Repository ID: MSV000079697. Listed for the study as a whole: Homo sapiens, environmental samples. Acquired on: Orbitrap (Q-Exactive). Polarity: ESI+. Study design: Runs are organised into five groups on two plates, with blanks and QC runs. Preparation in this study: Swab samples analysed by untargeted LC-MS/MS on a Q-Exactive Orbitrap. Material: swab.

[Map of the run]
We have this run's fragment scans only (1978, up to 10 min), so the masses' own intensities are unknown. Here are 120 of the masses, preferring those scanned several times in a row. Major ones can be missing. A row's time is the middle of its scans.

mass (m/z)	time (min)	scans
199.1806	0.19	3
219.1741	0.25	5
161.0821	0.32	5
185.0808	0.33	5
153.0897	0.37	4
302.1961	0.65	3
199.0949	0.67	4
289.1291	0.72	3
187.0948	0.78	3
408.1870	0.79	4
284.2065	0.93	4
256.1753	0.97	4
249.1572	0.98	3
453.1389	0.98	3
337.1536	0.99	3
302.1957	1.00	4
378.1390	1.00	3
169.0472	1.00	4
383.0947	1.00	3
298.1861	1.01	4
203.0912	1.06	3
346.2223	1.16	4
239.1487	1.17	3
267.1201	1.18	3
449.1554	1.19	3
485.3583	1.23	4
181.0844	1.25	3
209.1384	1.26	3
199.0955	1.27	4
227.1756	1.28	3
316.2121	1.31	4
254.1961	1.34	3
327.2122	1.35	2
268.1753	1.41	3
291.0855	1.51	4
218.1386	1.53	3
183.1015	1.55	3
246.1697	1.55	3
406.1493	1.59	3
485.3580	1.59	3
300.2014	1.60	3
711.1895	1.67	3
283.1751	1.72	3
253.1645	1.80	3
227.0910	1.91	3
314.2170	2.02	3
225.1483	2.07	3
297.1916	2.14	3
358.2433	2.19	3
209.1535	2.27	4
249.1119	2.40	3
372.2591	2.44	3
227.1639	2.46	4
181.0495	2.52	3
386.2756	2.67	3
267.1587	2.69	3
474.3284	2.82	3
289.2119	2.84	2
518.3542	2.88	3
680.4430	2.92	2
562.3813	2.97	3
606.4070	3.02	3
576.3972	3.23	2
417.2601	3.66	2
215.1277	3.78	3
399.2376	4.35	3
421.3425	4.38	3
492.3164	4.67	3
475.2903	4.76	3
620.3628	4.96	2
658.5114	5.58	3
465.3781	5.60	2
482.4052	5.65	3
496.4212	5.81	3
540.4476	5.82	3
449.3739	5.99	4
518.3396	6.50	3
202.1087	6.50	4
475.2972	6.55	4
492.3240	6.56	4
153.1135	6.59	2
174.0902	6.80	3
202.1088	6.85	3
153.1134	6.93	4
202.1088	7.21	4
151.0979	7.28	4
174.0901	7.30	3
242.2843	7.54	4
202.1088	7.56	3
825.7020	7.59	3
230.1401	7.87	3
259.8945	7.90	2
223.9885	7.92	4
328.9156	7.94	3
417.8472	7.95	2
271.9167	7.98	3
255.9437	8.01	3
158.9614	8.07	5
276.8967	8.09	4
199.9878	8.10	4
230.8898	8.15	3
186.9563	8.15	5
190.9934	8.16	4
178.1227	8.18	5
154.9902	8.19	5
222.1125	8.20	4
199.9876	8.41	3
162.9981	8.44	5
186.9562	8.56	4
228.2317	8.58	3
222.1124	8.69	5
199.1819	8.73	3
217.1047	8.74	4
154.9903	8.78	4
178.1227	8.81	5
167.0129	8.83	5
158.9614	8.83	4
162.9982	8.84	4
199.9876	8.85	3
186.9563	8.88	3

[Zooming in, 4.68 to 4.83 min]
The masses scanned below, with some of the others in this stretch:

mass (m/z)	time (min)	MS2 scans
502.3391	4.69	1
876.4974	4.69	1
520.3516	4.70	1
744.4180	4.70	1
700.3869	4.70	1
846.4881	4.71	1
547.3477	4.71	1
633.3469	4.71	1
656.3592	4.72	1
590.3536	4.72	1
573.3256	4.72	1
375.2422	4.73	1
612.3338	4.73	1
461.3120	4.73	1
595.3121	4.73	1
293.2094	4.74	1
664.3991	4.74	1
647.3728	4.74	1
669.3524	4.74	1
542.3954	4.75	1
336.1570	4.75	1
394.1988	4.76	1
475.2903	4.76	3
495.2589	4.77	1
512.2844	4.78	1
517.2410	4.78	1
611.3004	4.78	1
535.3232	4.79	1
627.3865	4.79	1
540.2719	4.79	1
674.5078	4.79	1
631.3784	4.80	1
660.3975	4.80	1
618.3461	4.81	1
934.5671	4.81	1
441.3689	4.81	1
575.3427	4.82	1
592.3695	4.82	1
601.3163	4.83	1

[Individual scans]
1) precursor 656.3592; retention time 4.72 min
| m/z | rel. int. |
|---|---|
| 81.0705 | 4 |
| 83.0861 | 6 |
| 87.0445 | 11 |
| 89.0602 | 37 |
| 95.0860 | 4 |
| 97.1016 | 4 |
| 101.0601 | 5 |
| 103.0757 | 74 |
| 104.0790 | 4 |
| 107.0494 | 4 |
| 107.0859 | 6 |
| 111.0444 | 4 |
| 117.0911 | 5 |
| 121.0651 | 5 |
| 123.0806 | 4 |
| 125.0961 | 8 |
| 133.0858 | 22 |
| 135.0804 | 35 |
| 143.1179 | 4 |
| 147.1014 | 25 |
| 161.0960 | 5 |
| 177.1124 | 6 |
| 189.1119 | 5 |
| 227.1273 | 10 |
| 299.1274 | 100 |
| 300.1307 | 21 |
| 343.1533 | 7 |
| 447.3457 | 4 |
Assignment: Tentative composition C31H55NNaO12+. This ion alone may not settle the call. (p = 0.57).
Annotated peaks:
- 83.0861: C6H11+
- 87.0445: C4H7O2+
- 89.0602: C4H9O2+
- 97.1016: C7H13+
- 101.0601: C5H9O2+
- 103.0757: C5H11O2+
- 107.0859: C8H11+
- 117.0911: C6H13O2+
- 121.0651: C8H9O+
- 123.0806: C8H11O+
- 125.0961: C8H13O+
- 135.0804: C9H11O+
- 147.1014: C7H15O3+
- 161.0960: C11H13O+
- 189.1119: C9H17O4+
- 227.1273: C12H19O4+
- 299.1274: C18H19O4+

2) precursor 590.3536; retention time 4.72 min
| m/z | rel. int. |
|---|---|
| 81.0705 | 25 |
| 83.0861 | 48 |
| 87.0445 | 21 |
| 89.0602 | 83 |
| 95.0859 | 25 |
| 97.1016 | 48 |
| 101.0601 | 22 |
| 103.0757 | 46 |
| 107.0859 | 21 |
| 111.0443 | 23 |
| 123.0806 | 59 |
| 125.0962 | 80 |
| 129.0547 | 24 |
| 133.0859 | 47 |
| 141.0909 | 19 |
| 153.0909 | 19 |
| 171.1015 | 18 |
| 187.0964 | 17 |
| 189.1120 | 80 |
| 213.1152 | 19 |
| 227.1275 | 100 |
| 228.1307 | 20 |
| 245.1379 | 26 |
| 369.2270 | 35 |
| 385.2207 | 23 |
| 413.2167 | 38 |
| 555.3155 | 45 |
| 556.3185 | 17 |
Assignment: Tentative composition C29H52NO11+. The call may need more than this one scan. (p = 0.76).
Annotated peaks:
- 81.0705: C6H9+
- 83.0861: C6H11+
- 87.0445: C4H7O2+
- 89.0602: C4H9O2+
- 95.0859: C7H11+
- 97.1016: C7H13+
- 101.0601: C5H9O2+
- 103.0757: C5H11O2+
- 107.0859: C8H11+
- 111.0443: C6H7O2+
- 123.0806: C8H11O+
- 125.0962: C8H13O+
- 129.0547: C6H9O3+
- 141.0909: C8H13O2+
- 153.0909: C9H13O2+
- 171.1015: C9H15O3+
- 187.0964: C9H15O4+
- 189.1120: C9H17O4+
- 213.1152: C14H15NO+•
- 227.1275: C12H19O4+
- 245.1379: C12H21O5+
- 369.2270: C20H33O6+
- 413.2167: C21H33O8+

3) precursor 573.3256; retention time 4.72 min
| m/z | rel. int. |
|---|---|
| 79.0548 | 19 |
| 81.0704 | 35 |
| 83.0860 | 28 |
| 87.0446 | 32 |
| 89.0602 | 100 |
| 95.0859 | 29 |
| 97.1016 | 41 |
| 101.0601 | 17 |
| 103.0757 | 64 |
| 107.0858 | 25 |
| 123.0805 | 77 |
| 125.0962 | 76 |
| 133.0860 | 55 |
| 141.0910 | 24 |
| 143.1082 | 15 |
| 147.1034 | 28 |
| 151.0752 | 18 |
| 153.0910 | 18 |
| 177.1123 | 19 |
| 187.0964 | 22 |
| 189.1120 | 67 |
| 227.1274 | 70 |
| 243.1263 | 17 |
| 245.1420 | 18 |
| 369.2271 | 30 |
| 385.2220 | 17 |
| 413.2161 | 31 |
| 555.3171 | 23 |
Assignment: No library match. No formula scored well. Neutral losses: H2O to 555.3171. Small ions: 141.0910 C8H13O2+, 125.0962 C8H13O+, 123.0805 C8H11O+, 107.0858 C8H11+, 103.0757 C5H11O2+, 101.0601 C5H9O2+, 97.1016 C7H13+, 95.0859 C7H11+, 89.0602 C4H9O2+, 87.0446 C4H7O2+, 83.0860 C6H11+, 81.0704 C6H9+, 79.0548 C6H7+. Possible markers: 89.0602 (polyethylene glycol unit).

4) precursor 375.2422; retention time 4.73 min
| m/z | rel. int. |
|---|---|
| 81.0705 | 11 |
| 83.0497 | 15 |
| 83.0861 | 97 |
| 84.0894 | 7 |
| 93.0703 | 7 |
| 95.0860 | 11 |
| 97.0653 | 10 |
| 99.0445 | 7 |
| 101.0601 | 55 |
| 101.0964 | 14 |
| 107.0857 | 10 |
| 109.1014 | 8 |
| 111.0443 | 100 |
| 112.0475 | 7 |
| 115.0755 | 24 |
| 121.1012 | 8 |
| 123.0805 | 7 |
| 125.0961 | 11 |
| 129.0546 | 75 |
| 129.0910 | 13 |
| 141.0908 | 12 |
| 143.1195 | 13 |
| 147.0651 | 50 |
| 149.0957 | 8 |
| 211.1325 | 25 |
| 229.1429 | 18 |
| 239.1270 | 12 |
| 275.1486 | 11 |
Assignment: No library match. Ranked ion formulas (unconfirmed): C17H35N4O3S+ 0.33. Small ions: 141.0908 C8H13O2+, 129.0910 C7H13O2+, 129.0546 C6H9O3+, 125.0961 C8H13O+, 123.0805 C8H11O+, 121.1012 C9H13+, 115.0755 C6H11O2+, 111.0443 C6H7O2+, 109.1014 C8H13+, 107.0857 C8H11+, 101.0964 C6H13O+, 101.0601 C5H9O2+, 99.0445 C5H7O2+, 97.0653 C6H9O+, 95.0860 C7H11+, 93.0703 C7H9+, 83.0861 C6H11+, 83.0497 C5H7O+, 81.0705 C6H9+.

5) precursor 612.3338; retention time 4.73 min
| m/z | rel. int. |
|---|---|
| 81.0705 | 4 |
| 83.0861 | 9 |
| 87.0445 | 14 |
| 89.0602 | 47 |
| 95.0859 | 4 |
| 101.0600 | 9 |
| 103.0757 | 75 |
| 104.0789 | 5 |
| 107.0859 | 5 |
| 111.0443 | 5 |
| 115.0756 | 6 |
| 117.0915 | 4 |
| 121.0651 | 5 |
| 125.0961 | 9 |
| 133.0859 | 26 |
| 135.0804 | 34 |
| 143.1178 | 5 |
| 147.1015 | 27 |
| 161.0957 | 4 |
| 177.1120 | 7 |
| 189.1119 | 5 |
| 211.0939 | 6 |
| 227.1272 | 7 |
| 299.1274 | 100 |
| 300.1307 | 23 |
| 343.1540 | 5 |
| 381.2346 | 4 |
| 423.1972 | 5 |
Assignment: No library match. No formula scored well. Small ions: 147.1015 C7H15O3+, 135.0804 C9H11O+, 125.0961 C8H13O+, 115.0756 C6H11O2+, 111.0443 C6H7O2+, 107.0859 C8H11+, 103.0757 C5H11O2+, 101.0600 C5H9O2+, 89.0602 C4H9O2+, 87.0445 C4H7O2+, 83.0861 C6H11+. Possible markers: 89.0602 (polyethylene glycol unit).

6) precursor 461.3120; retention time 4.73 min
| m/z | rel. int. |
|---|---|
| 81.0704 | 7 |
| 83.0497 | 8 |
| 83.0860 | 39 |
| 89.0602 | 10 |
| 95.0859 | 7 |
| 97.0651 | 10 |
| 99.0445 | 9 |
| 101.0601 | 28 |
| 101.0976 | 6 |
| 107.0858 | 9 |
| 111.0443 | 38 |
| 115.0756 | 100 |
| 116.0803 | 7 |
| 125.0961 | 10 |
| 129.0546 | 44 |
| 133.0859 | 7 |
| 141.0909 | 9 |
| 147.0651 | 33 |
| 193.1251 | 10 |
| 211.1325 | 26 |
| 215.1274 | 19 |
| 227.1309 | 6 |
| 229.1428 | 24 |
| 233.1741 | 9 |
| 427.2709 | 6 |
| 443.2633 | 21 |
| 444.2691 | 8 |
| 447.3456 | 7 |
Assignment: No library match. Ranked ion formulas (unconfirmed): C25H41N4O4+ 0.32. Small ions: 141.0909 C8H13O2+, 129.0546 C6H9O3+, 125.0961 C8H13O+, 115.0756 C6H11O2+, 111.0443 C6H7O2+, 107.0858 C8H11+, 101.0601 C5H9O2+, 99.0445 C5H7O2+, 97.0651 C6H9O+, 95.0859 C7H11+, 89.0602 C4H9O2+, 83.0860 C6H11+, 83.0497 C5H7O+, 81.0704 C6H9+.

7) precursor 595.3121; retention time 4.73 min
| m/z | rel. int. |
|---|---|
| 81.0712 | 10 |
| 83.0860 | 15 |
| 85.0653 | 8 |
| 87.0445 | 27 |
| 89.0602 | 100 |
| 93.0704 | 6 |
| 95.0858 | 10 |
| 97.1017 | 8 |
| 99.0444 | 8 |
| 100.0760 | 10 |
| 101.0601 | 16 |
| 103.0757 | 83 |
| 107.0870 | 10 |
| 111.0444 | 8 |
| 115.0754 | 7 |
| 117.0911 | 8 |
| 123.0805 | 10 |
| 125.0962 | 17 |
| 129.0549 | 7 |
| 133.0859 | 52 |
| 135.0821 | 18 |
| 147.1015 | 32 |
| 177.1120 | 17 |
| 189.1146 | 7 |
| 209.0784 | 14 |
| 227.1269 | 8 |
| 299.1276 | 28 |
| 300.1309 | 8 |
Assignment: Tentative composition C31H47O11+. This scan alone may not settle the call. (p = 0.79).
Annotated peaks:
- 83.0860: C6H11+
- 85.0653: C5H9O+
- 87.0445: C4H7O2+
- 89.0602: C4H9O2+
- 93.0704: C7H9+
- 95.0858: C7H11+
- 97.1017: C7H13+
- 99.0444: C5H7O2+
- 101.0601: C5H9O2+
- 103.0757: C5H11O2+
- 111.0444: C6H7O2+
- 115.0754: C6H11O2+
- 117.0911: C6H13O2+
- 123.0805: C8H11O+
- 125.0962: C8H13O+
- 129.0549: C6H9O3+
- 147.1015: C7H15O3+
- 299.1276: C18H19O4+

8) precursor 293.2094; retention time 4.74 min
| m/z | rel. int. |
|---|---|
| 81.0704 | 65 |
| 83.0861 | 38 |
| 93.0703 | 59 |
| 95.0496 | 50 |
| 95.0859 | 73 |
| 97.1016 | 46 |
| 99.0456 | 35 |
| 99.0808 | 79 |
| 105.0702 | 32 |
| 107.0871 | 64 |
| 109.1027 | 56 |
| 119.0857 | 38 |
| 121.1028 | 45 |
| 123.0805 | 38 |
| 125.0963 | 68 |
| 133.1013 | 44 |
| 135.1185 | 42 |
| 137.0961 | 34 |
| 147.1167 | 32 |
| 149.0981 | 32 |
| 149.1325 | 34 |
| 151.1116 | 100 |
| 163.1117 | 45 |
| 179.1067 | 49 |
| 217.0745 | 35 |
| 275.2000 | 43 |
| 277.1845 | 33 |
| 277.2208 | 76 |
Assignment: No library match. No formula scored well. Neutral losses: H2O to 275.2000. Small ions: 163.1117 C11H15O+, 151.1116 C10H15O+, 149.1325 C11H17+, 147.1167 C11H15+, 137.0961 C9H13O+, 125.0963 C8H13O+, 123.0805 C8H11O+, 119.0857 C9H11+, 99.0808 C6H11O+, 97.1016 C7H13+, 95.0859 C7H11+, 93.0703 C7H9+, 83.0861 C6H11+, 81.0704 C6H9+.

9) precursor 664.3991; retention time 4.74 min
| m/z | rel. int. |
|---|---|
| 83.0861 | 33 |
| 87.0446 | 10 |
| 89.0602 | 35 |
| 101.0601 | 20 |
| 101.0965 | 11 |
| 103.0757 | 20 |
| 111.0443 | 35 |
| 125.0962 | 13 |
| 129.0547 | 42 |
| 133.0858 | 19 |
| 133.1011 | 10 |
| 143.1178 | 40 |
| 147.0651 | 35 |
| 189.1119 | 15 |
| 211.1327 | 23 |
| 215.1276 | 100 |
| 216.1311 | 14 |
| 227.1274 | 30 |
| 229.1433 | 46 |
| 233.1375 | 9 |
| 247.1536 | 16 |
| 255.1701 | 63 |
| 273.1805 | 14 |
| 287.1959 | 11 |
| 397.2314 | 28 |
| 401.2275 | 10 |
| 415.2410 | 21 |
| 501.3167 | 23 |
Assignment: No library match. No formula scored well. Small ions: 143.1178 C7H15N2O+, 129.0547 C6H9O3+, 125.0962 C8H13O+, 111.0443 C6H7O2+, 103.0757 C5H11O2+, 101.0965 C6H13O+, 101.0601 C5H9O2+, 89.0602 C4H9O2+, 87.0446 C4H7O2+, 83.0861 C6H11+. Possible markers: 89.0602 (polyethylene glycol unit).

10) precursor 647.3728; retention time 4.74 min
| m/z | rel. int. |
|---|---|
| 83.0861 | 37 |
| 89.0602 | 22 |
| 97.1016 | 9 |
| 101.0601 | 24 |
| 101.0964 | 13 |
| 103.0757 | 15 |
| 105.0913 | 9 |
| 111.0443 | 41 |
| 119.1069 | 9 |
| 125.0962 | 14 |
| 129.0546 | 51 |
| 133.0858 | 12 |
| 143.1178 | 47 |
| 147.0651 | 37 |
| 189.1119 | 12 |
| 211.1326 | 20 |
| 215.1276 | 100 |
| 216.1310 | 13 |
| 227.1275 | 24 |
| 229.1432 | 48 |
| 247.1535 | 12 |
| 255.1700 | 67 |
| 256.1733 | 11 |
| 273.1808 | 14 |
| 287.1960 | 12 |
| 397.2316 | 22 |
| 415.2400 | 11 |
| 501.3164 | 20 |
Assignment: Tentative composition C31H55N2O12+. This ion alone may not settle the call. (p = 0.62).
Annotated peaks:
- 83.0861: C6H11+
- 89.0602: C4H9O2+
- 97.1016: C7H13+
- 101.0601: C5H9O2+
- 101.0964: C6H13O+
- 103.0757: C5H11O2+
- 105.0913: C5H13O2+
- 111.0443: C6H7O2+
- 119.1069: C6H15O2+
- 125.0962: C8H13O+
- 129.0546: C6H9O3+
- 143.1178: C7H15N2O+
- 147.0651: C6H11O4+
- 189.1119: C9H17O4+
- 211.1326: C12H19O3+
- 215.1276: C11H19O4+
- 227.1275: C12H19O4+
- 229.1432: C12H21O4+
- 247.1535: C12H23O5+
- 255.1700: C13H23N2O3+
- 273.1808: C13H25N2O4+
- 287.1960: C14H27N2O4+
- 501.3164: C25H45N2O8+

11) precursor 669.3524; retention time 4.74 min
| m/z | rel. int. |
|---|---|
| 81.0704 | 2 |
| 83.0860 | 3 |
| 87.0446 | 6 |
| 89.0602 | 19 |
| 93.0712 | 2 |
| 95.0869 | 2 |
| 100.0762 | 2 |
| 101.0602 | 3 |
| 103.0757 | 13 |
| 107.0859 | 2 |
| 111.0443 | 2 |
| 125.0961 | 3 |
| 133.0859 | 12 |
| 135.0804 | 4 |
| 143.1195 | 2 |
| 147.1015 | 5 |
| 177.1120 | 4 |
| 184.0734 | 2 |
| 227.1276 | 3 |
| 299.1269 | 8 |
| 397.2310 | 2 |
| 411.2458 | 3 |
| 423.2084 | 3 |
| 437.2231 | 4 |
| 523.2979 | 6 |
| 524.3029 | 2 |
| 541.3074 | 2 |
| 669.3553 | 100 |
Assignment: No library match. Ranked ion formulas (unconfirmed): C36H55NaO8P+ 0.11. Small ions: 147.1015 C7H15O3+, 135.0804 C9H11O+, 125.0961 C8H13O+, 111.0443 C6H7O2+, 107.0859 C8H11+, 103.0757 C5H11O2+, 101.0602 C5H9O2+, 100.0762 C5H10NO+, 89.0602 C4H9O2+, 87.0446 C4H7O2+, 83.0860 C6H11+, 81.0704 C6H9+. Possible markers: 89.0602 (polyethylene glycol unit).

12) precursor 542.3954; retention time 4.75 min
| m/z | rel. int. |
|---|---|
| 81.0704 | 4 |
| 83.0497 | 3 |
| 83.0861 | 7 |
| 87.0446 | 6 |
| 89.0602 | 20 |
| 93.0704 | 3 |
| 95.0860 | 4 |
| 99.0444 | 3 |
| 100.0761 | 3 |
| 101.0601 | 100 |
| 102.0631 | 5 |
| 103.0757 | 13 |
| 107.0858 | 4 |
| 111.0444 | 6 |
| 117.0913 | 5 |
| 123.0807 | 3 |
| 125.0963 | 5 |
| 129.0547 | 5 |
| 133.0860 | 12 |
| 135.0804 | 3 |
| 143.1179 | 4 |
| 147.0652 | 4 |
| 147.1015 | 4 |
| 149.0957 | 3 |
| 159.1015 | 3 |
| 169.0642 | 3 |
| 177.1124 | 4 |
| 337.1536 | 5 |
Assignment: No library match. No formula scored well. Small ions: 129.0547 C6H9O3+, 125.0963 C8H13O+, 117.0913 C6H13O2+, 111.0444 C6H7O2+, 103.0757 C5H11O2+, 101.0601 C5H9O2+, 89.0602 C4H9O2+, 87.0446 C4H7O2+, 83.0861 C6H11+. Possible markers: 89.0602 (polyethylene glycol unit).

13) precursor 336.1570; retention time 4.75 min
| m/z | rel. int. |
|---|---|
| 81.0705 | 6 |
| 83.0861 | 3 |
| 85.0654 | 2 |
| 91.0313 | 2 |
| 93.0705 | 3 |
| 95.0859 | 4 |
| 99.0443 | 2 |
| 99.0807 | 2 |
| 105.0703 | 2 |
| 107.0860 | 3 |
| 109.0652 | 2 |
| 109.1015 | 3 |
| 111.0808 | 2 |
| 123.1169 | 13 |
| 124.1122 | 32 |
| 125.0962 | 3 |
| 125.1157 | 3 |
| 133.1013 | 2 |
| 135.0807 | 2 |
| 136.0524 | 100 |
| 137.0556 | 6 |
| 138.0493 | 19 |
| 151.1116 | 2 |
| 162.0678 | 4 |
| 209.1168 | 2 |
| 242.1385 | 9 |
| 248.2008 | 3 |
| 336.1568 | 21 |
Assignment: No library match. Ranked ion formulas (unconfirmed): C14H27NO6P+ 0.46. Small ions: 124.1122 C8H14N+, 123.1169 C9H15+, 81.0705 C6H9+.

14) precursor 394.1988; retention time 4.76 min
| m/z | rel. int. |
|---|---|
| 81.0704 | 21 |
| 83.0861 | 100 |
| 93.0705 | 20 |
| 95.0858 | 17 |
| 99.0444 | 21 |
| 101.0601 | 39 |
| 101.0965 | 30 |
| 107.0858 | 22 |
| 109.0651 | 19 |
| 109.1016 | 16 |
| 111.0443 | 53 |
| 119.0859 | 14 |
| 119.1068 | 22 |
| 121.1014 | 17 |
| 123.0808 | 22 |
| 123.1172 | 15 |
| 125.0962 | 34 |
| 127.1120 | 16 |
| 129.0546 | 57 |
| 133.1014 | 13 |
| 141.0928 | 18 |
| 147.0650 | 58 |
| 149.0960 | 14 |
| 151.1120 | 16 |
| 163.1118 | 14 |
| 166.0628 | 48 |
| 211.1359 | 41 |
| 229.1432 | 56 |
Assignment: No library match. Ranked ion formulas (unconfirmed): C17H33NO7P+ 0.12. Small ions: 163.1118 C11H15O+, 151.1120 C10H15O+, 149.0960 C10H13O+, 129.0546 C6H9O3+, 127.1120 C8H15O+, 125.0962 C8H13O+, 123.1172 C9H15+, 123.0808 C8H11O+, 121.1014 C9H13+, 119.1068 C6H15O2+, 119.0859 C9H11+, 111.0443 C6H7O2+, 109.1016 C8H13+, 109.0651 C7H9O+, 107.0858 C8H11+, 101.0965 C6H13O+, 101.0601 C5H9O2+, 99.0444 C5H7O2+, 95.0858 C7H11+, 93.0705 C7H9+, 83.0861 C6H11+, 81.0704 C6H9+.

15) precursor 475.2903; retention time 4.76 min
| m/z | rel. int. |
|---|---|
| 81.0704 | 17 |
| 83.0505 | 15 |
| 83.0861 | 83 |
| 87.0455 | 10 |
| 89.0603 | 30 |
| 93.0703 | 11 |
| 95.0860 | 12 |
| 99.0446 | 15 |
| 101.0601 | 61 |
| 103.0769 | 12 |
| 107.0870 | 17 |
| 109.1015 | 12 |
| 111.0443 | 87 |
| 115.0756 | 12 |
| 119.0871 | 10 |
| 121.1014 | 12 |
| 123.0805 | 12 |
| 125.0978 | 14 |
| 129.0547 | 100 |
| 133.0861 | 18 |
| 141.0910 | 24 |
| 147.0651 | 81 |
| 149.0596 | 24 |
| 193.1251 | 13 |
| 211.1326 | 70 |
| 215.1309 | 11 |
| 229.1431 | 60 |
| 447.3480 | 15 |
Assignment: Likely formula C24H42O9 ([M+H]+, ion C24H43O9+). This scan alone may not settle the call. (p = 0.87).
Possible structures for C24H42O9 [M+H]+ (probability):
- 10% O=C(O)CCCCC(=O)OCCCCCCOC(=O)CCCCC(=O)OCCCCCCO (in silico)
- 90% other
Annotated peaks:
- 81.0704: C6H9+
- 83.0861: C6H11+
- 89.0603: C4H9O2+
- 93.0703: C7H9+
- 95.0860: C7H11+
- 99.0446: C5H7O2+
- 101.0601: C5H9O2+
- 109.1015: C8H13+
- 111.0443: C6H7O2+
- 115.0756: C6H11O2+
- 121.1014: C9H13+
- 123.0805: C8H11O+
- 129.0547: C6H9O3+
- 141.0910: C8H13O2+
- 147.0651: C6H11O4+
- 149.0596: C9H9O2+
- 211.1326: C12H19O3+
- 229.1431: C12H21O4+

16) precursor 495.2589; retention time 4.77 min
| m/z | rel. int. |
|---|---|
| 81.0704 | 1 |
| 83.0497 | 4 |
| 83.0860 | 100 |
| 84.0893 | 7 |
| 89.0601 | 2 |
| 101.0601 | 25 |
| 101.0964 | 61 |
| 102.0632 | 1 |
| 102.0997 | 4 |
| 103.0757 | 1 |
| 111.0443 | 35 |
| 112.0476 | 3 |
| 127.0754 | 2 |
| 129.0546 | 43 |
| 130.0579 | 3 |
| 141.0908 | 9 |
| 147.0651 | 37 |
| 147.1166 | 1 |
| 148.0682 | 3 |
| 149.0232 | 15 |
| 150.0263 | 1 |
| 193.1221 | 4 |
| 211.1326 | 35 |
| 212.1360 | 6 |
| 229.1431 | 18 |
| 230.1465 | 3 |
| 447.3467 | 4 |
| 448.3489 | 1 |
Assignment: Tentative composition C26H39O9+. This ion alone may not settle the call. (p = 0.77).
Annotated peaks:
- 83.0860: C6H11+
- 101.0601: C5H9O2+
- 101.0964: C6H13O+
- 111.0443: C6H7O2+
- 129.0546: C6H9O3+
- 141.0908: C8H13O2+
- 147.0651: C6H11O4+
- 149.0232: C8H5O3+
- 211.1326: C12H19O3+
- 229.1431: C12H21O4+

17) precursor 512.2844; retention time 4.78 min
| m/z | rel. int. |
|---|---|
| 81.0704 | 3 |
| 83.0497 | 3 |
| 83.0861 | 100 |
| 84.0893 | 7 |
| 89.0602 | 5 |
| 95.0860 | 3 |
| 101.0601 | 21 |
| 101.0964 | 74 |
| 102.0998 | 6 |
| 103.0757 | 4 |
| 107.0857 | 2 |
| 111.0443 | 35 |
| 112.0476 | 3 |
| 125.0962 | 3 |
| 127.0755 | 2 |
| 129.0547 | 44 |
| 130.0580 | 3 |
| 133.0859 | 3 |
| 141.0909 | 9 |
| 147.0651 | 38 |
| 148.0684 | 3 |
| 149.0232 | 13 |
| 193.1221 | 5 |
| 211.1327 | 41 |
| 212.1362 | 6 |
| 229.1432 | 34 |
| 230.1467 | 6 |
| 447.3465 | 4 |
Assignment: Likely formula C26H38O9 ([M+NH4]+, ion C26H42NO9+). (p = 0.79).
Annotated peaks:
- 83.0861: C6H11+
- 89.0602: C4H9O2+
- 101.0601: C5H9O2+
- 101.0964: C6H13O+
- 111.0443: C6H7O2+
- 129.0547: C6H9O3+
- 141.0909: C8H13O2+
- 147.0651: C6H11O4+
- 149.0232: C8H5O3+
- 193.1221: C12H17O2+
- 211.1327: C12H19O3+
- 229.1432: C12H21O4+

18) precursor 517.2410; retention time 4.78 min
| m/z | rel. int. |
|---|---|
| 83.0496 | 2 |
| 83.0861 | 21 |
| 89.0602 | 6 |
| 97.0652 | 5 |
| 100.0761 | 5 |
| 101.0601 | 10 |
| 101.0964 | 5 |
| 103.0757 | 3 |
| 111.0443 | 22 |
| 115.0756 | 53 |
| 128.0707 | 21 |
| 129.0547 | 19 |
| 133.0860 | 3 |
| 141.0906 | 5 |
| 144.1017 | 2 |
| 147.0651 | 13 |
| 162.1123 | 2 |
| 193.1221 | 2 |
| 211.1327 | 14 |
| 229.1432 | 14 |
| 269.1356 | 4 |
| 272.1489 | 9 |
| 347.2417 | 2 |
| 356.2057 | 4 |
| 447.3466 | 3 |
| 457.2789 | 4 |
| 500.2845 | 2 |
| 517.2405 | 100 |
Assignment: Elutes with scan 17, and the two masses fit one molecule, C26H38O9, as [M+NH4]+ there and [M+Na]+ here. The ion is then C26H38NaO9+.
Annotated peaks:
- 83.0496: C5H7O+
- 83.0861: C6H11+
- 89.0602: C4H9O2+
- 97.0652: C6H9O+
- 101.0601: C5H9O2+
- 101.0964: C6H13O+
- 103.0757: C5H11O2+
- 111.0443: C6H7O2+
- 115.0756: C6H11O2+
- 129.0547: C6H9O3+
- 141.0906: C8H13O2+
- 147.0651: C6H11O4+
- 193.1221: C12H17O2+
- 211.1327: C12H19O3+
- 229.1432: C12H21O4+
- 269.1356: C12H22NaO5+
- 517.2405: precursor

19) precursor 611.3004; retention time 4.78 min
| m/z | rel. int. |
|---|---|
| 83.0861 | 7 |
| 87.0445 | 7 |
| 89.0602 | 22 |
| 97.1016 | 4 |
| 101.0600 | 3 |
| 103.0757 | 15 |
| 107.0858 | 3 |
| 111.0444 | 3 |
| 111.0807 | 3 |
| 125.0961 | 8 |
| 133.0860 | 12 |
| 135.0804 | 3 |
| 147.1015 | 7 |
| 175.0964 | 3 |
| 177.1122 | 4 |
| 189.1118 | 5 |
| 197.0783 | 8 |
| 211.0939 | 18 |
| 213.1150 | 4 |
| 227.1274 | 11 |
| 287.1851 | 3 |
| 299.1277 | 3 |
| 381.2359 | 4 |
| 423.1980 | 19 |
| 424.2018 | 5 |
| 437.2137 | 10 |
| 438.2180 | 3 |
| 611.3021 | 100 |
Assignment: Tentative composition C29H48NaO12+.
Annotated peaks:
- 83.0861: C6H11+
- 87.0445: C4H7O2+
- 89.0602: C4H9O2+
- 97.1016: C7H13+
- 101.0600: C5H9O2+
- 103.0757: C5H11O2+
- 107.0858: C8H11+
- 111.0444: C6H7O2+
- 111.0807: C7H11O+
- 125.0961: C8H13O+
- 135.0804: C9H11O+
- 147.1015: C7H15O3+
- 175.0964: C8H15O4+
- 189.1118: C9H17O4+
- 197.0783: C8H14NaO4+
- 211.0939: C9H16NaO4+
- 227.1274: C12H19O4+
- 287.1851: C15H27O5+
- 299.1277: C18H19O4+
- 611.3021: precursor

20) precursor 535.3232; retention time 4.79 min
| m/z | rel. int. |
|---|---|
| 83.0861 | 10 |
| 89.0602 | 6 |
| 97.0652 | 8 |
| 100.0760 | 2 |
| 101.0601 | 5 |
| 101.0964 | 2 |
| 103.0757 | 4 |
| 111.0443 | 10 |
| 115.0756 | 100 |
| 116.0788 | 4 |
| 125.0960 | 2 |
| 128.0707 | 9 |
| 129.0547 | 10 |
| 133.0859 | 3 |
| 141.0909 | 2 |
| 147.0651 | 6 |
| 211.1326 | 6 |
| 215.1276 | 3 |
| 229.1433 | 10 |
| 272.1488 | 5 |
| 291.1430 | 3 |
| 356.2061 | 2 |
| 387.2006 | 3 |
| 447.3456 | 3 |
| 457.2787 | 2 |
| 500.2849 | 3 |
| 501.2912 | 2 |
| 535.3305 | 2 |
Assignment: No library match. No formula scored well. Small ions: 129.0547 C6H9O3+, 128.0707 C6H10NO2+, 115.0756 C6H11O2+, 111.0443 C6H7O2+, 97.0652 C6H9O+, 89.0602 C4H9O2+, 83.0861 C6H11+.

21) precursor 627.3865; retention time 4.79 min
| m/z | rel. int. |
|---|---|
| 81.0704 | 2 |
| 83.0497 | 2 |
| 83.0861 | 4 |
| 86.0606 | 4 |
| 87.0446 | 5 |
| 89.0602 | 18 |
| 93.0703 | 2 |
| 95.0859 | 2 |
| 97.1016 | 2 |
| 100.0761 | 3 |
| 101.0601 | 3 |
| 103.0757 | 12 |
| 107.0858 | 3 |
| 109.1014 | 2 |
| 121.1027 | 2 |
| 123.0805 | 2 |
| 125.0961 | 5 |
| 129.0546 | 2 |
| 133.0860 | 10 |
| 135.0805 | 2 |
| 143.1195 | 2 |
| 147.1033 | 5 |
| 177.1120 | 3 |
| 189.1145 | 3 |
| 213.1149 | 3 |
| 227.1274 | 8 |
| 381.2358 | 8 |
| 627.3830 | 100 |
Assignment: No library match. No formula scored well. Small ions: 135.0805 C9H11O+, 129.0546 C6H9O3+, 125.0961 C8H13O+, 123.0805 C8H11O+, 109.1014 C8H13+, 107.0858 C8H11+, 103.0757 C5H11O2+, 101.0601 C5H9O2+, 100.0761 C5H10NO+, 97.1016 C7H13+, 95.0859 C7H11+, 93.0703 C7H9+, 89.0602 C4H9O2+, 87.0446 C4H7O2+, 86.0606 C4H8NO+, 83.0861 C6H11+, 83.0497 C5H7O+, 81.0704 C6H9+. Possible markers: 89.0602 (polyethylene glycol unit).

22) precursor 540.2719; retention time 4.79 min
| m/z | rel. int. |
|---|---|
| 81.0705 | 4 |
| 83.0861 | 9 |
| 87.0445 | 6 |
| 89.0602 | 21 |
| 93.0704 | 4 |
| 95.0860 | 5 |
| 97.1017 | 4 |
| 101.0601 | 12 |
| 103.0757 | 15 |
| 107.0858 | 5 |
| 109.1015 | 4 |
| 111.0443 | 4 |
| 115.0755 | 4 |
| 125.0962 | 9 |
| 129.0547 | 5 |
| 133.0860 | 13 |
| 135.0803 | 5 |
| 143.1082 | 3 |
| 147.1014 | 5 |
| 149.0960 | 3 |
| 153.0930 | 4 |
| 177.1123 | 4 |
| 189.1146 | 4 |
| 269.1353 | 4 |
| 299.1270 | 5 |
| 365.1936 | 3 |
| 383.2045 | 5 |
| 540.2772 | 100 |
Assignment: Tentative composition C26H42N3O7S+. The call may need more than this one scan. (p = 0.53).
Annotated peaks:
- 81.0705: C6H9+
- 83.0861: C6H11+
- 87.0445: C4H7O2+
- 93.0704: C7H9+
- 95.0860: C7H11+
- 97.1017: C7H13+
- 101.0601: C5H9O2+
- 103.0757: C5H11O2+
- 107.0858: C8H11+
- 109.1015: C8H13+
- 111.0443: C6H7O2+
- 115.0755: C6H11O2+
- 125.0962: C8H13O+
- 129.0547: C6H9O3+
- 135.0803: C9H11O+
- 147.1014: C7H15O3+
- 149.0960: C10H13O+
- 189.1146: C12H15NO+•
- 269.1353: C9H21N2O7+
- 299.1270: C10H23N2O6S+
- 365.1936: C24H29OS+
- 383.2045: C24H31O2S+
- 540.2772: precursor

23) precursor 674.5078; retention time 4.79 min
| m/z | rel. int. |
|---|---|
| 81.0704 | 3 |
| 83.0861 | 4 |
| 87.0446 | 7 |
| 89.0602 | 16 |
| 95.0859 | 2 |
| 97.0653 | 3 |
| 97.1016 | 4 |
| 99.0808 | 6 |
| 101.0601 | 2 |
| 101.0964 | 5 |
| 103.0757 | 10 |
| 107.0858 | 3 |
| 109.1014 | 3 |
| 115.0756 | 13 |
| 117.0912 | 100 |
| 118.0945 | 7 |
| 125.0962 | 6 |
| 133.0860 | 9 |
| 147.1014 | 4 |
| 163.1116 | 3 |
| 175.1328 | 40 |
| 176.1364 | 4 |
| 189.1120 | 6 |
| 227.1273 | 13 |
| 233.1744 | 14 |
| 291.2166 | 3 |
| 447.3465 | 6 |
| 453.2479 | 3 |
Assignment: [M+NH4]+ of C33H68O12; best candidate, uncertain: PPG (11), CC(O)COC(C)COC(C)COC(C)COC(C)COC(C)COC(C)COC(C)COC(C)COC(C)COC(C)CO. (p = 0.51). Likely class: Organooxygen compounds.
Possible structures for C33H68O12 [M+NH4]+ (probability):
- 51% PPG (11), CC(O)COC(C)COC(C)COC(C)COC(C)COC(C)COC(C)COC(C)COC(C)COC(C)COC(C)CO
- 49% other
Annotated peaks:
- 83.0861: C6H11+
- 87.0446: C4H7O2+
- 89.0602: C4H9O2+
- 99.0808: C6H11O+
- 101.0964: C6H13O+
- 103.0757: C5H11O2+
- 115.0756: C6H11O2+
- 117.0912: C6H13O2+
- 125.0962: C8H13O+
- 175.1328: C9H19O3+
- 189.1120: C9H17O4+
- 227.1273: C12H19O4+
- 233.1744: C12H25O4+

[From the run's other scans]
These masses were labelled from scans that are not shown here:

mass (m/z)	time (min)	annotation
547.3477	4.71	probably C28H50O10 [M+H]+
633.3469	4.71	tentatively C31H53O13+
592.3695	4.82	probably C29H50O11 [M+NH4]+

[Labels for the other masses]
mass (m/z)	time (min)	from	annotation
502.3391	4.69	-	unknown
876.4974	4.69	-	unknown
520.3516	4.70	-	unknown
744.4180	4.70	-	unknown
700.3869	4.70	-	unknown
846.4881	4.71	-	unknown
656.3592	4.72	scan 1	tentatively C31H55NNaO12+
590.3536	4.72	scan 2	tentatively C29H52NO11+
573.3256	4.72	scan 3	unknown
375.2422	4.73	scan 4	unknown
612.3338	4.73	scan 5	unknown
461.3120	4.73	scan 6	unknown
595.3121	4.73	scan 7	tentatively C31H47O11+
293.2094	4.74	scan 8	unknown
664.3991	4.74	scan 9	unknown
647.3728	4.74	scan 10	tentatively C31H55N2O12+
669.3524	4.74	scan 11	unknown
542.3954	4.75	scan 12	unknown
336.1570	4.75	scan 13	unknown
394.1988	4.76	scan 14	unknown
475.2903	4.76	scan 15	probably C24H42O9 [M+H]+
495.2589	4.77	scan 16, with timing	probably [M+H]+ of the molecule that gives 512.2844 (C26H38O9)
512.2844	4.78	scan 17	probably C26H38O9 [M+NH4]+
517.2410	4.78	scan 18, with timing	probably [M+Na]+ of the molecule that gives 512.2844 (C26H38O9)
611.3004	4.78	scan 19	tentatively C29H48NaO12+
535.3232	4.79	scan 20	unknown
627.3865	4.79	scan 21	unknown
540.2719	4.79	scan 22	tentatively C26H42N3O7S+
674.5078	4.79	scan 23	tentatively PPG (11), C33H68O12 [M+NH4]+, usually a lab contaminant
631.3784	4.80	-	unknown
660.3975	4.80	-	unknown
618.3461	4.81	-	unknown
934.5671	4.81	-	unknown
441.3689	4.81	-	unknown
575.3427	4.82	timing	probably [M+H]+ of the molecule that gives 592.3695 (C29H50O11)
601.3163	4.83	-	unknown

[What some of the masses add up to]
- At 4.78 min, 3 masses probably come from one molecule, C26H38O9: 512.2844 [M+NH4]+, 495.2589 [M+H]+ and 517.2410 [M+Na]+.
- At 4.82 min, 2 masses probably come from one molecule, C29H50O11: 592.3695 [M+NH4]+ and 575.3427 [M+H]+.